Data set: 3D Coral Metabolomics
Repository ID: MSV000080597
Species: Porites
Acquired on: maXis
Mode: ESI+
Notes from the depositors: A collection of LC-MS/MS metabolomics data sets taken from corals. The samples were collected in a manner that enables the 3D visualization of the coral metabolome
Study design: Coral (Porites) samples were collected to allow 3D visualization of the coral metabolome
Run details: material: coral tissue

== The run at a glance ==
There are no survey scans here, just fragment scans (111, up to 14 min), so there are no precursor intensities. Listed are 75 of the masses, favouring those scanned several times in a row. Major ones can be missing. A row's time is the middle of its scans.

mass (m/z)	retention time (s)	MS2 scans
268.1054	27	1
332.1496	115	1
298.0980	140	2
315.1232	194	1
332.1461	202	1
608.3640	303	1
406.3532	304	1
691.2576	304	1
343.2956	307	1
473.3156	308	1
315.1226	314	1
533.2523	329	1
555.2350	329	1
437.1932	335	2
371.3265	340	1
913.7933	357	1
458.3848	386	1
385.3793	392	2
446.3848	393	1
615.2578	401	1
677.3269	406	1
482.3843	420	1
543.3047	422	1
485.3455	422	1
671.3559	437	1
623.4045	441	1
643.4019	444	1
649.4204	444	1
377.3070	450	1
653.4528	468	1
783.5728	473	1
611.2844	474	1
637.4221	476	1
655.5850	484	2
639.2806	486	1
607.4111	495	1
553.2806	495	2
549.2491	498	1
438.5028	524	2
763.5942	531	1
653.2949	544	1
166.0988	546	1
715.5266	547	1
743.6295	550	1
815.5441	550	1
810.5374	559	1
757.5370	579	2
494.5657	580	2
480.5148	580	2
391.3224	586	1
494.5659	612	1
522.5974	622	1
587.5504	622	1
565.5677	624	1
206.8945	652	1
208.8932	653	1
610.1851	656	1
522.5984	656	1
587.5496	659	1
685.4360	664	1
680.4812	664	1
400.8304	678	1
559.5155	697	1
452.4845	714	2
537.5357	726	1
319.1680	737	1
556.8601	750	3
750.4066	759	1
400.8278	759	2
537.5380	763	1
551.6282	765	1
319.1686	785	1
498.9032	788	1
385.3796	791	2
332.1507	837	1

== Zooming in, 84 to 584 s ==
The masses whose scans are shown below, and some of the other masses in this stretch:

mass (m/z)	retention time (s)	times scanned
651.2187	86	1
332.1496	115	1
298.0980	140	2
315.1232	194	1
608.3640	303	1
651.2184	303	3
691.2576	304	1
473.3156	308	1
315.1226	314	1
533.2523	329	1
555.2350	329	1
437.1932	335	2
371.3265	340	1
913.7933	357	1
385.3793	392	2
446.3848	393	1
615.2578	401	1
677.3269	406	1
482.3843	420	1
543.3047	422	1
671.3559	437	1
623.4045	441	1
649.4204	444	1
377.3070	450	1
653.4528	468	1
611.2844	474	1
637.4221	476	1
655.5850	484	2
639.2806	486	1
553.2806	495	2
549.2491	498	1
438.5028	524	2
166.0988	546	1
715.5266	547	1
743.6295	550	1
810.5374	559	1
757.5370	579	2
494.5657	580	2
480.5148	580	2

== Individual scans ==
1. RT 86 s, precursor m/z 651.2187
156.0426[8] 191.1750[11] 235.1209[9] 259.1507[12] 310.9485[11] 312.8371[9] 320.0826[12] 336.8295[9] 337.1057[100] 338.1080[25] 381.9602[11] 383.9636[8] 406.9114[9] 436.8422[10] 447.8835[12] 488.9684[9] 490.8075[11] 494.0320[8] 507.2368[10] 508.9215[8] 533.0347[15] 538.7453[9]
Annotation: Ion formula probably C36H36NaO10+. Another ion of the same compound would help confirm this.

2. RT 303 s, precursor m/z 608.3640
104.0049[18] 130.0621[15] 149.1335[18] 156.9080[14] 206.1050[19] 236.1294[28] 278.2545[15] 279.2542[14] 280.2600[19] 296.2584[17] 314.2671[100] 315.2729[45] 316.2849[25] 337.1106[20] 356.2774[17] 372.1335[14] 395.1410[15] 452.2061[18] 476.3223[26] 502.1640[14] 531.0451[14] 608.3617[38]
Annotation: Losses from the precursor: C5H8O4 to 476.3223. Fragments with one fitting formula: 149.1335 C11H17+. No confident formula. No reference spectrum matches.

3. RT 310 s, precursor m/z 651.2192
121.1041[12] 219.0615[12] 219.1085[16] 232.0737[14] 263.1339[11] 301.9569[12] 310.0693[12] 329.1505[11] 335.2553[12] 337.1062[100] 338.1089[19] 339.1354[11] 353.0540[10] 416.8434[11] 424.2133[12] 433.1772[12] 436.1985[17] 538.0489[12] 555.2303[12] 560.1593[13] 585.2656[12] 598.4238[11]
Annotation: Tentatively Diethylene glycol dibenzoate, O=C(OCCOCCOC(=O)c1ccccc1)c1ccccc1 or a related isomer (C18H18O5, [2M+Na]+). Another ion of the same compound would help confirm this.
Assigned peaks:
- 219.0615 C10H12NaO4+
- 329.1505 C21H22NaO2+

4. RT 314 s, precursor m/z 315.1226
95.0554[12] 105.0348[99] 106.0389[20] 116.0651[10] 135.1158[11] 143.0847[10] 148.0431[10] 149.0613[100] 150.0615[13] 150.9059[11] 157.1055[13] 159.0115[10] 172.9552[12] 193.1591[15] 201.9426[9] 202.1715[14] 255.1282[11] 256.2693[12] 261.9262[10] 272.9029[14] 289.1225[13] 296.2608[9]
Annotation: Ion formula probably C18H19O5+. Much of the strong signal is not assigned to this ion.

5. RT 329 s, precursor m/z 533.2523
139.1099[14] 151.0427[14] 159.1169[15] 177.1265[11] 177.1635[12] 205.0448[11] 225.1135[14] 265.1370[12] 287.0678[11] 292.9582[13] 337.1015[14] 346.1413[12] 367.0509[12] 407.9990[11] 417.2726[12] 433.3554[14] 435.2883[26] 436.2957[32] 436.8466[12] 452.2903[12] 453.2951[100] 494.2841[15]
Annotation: Losses from the precursor: SO3 to 453.2951. Fragments with one fitting formula: 159.1169 C12H15+. No confident formula. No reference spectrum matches.

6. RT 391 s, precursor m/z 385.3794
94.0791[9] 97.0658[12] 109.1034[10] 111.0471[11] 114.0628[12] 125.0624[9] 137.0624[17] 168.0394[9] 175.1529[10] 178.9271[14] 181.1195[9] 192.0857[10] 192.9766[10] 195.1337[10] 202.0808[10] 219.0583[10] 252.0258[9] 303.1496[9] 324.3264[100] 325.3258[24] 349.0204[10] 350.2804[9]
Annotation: Fragments with one fitting formula: 168.0394 C6H6N3O3+, 97.0658 C6H9O+. No confident formula. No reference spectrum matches.

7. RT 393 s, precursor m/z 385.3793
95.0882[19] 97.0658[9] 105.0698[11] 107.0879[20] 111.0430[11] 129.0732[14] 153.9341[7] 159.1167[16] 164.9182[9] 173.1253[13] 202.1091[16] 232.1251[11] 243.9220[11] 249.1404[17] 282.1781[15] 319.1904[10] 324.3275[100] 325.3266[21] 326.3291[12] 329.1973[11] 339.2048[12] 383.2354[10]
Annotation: Fragments with one fitting formula: 159.1167 C12H15+, 105.0698 C8H9+, 97.0658 C6H9O+. Candidate ion formulas, none certain: C23H49N2O2+ 0.16. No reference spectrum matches.

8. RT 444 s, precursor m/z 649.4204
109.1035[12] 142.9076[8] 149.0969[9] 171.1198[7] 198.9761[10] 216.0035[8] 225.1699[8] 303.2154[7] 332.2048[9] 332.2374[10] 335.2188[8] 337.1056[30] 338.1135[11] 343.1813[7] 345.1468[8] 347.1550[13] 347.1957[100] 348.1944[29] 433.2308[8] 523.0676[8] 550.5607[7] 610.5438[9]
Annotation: Fragments with one fitting formula: 149.0969 C10H13O+. No confident formula. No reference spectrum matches.

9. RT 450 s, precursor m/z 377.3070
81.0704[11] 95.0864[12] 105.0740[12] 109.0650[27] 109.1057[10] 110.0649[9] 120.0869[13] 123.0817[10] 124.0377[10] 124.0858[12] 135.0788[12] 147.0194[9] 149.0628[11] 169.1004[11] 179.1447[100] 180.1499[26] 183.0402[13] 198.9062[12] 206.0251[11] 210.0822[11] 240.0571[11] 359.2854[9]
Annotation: Ion formula probably C24H41O3+. The call may need more than this one scan.

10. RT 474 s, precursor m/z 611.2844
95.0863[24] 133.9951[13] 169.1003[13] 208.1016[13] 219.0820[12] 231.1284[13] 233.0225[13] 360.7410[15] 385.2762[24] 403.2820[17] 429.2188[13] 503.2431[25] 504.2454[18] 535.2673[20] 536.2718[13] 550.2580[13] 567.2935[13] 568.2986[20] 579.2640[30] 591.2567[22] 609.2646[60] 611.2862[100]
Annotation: Ion formula probably C35H39N4O6+. This scan alone may not settle the call.
Structure candidates for C35H38N4O6 [M+H]+, most likely first:
- CCC1c2cc3[nH]c4c(c3C)C(=O)C(C(=O)OC)c4c3nc(cc4[nH]c(cc(n2)C1C)c(C(C)=O)c4C)C(C)C3CCC(=O)O: 0.13
- C=Cc1c(C)c2cc3nc(c(CC(=O)OC)c4nc(cc5[nH]c(cc1[nH]2)c(C)c5CC)C(C)=C4C(=O)O)C(CCC(=O)O)C3C: 0.04
- none of these: 0.83
Assigned peaks:
- 95.0863 C7H11+
- 169.1003 C13H13+
- 219.0820 C16H11O+
- 504.2454 C29H34N3O5+
- 567.2935 C34H39N4O4+ loss of CO2
- 579.2640 C34H35N4O5+ loss of CH4O
- 611.2862 precursor

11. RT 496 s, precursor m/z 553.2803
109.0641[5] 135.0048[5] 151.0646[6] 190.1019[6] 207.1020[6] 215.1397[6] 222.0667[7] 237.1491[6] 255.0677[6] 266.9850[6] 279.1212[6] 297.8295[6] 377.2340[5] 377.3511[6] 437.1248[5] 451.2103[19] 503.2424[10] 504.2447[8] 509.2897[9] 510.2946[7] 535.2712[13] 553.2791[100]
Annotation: Losses from the precursor: H2O to 535.2712, CO2 to 509.2897. No confident formula. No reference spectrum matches.

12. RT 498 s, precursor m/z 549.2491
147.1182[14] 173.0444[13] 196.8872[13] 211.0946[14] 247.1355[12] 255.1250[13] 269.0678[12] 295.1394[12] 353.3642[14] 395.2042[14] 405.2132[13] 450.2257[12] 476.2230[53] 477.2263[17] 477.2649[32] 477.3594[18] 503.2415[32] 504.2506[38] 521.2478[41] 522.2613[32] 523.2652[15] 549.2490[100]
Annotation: Losses from the precursor: CH2O2 to 503.2415. No confident formula. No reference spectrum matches.

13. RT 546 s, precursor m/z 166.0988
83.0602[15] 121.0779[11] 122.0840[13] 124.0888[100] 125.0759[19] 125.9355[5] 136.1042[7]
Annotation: C8H12N3O+; most likely C8H11N3O as [M+H]+. No structure assigned.

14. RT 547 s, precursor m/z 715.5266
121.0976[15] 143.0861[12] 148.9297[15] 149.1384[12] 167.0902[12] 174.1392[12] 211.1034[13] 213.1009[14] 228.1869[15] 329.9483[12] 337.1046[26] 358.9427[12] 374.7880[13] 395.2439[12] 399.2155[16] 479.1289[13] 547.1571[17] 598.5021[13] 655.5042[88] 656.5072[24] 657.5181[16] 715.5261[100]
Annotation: Losses from the precursor: C2H4O2 to 655.5042. Fragments with one fitting formula: 149.1384 C5H17N4O+, 143.0861 C11H11+. No confident formula. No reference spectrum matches.

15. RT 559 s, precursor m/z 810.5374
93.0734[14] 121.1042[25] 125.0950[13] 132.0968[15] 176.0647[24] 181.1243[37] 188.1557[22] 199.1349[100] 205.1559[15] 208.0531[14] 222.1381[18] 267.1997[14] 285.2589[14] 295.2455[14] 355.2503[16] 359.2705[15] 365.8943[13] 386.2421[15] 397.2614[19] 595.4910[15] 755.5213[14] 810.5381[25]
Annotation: Ion formula probably C44H76NO12+.

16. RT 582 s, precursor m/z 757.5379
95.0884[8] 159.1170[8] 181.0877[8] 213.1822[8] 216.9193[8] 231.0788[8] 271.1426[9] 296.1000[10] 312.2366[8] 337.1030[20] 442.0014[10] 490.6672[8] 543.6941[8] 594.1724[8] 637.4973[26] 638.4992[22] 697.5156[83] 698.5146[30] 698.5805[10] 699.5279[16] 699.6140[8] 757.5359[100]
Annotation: Losses from the precursor: C2H4O2 to 697.5156. Fragments with one fitting formula: 159.1170 C12H15+. No confident formula. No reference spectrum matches.

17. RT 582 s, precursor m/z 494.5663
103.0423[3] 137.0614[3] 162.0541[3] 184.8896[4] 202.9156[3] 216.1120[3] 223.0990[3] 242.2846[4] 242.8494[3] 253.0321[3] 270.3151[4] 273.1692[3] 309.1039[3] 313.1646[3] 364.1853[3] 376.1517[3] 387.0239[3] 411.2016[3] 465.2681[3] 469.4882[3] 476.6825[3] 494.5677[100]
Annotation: Ion formula probably C34H72N+.

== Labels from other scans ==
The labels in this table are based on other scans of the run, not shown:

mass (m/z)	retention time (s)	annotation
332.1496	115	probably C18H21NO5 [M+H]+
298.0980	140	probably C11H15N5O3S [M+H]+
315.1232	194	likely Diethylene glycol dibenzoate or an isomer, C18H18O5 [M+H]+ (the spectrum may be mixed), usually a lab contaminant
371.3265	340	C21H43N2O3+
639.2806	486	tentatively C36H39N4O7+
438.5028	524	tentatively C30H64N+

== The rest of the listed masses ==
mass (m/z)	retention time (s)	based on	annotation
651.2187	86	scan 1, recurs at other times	tentatively C36H36NaO10+ (perhaps background, or a peak's tail)
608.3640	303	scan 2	no label
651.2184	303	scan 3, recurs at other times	tentatively Diethylene glycol dibenzoate or an isomer, C18H18O5 [2M+Na]+, usually a lab contaminant (perhaps background, or a peak's tail)
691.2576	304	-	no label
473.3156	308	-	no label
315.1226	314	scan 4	tentatively C18H19O5+ (the spectrum may be mixed)
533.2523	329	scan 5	no label
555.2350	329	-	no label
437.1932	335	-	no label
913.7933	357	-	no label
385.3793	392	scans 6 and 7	no label
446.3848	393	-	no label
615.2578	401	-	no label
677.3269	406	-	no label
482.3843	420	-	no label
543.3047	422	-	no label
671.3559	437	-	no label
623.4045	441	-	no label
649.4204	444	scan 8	no label
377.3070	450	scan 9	tentatively C24H41O3+
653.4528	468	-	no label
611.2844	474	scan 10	tentatively C35H39N4O6+
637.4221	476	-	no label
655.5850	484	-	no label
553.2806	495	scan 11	no label
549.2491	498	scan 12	no label
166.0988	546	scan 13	probably C8H11N3O [M+H]+
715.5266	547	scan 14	no label
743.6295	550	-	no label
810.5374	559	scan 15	tentatively C44H76NO12+
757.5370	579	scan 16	no label
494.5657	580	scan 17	tentatively C34H72N+
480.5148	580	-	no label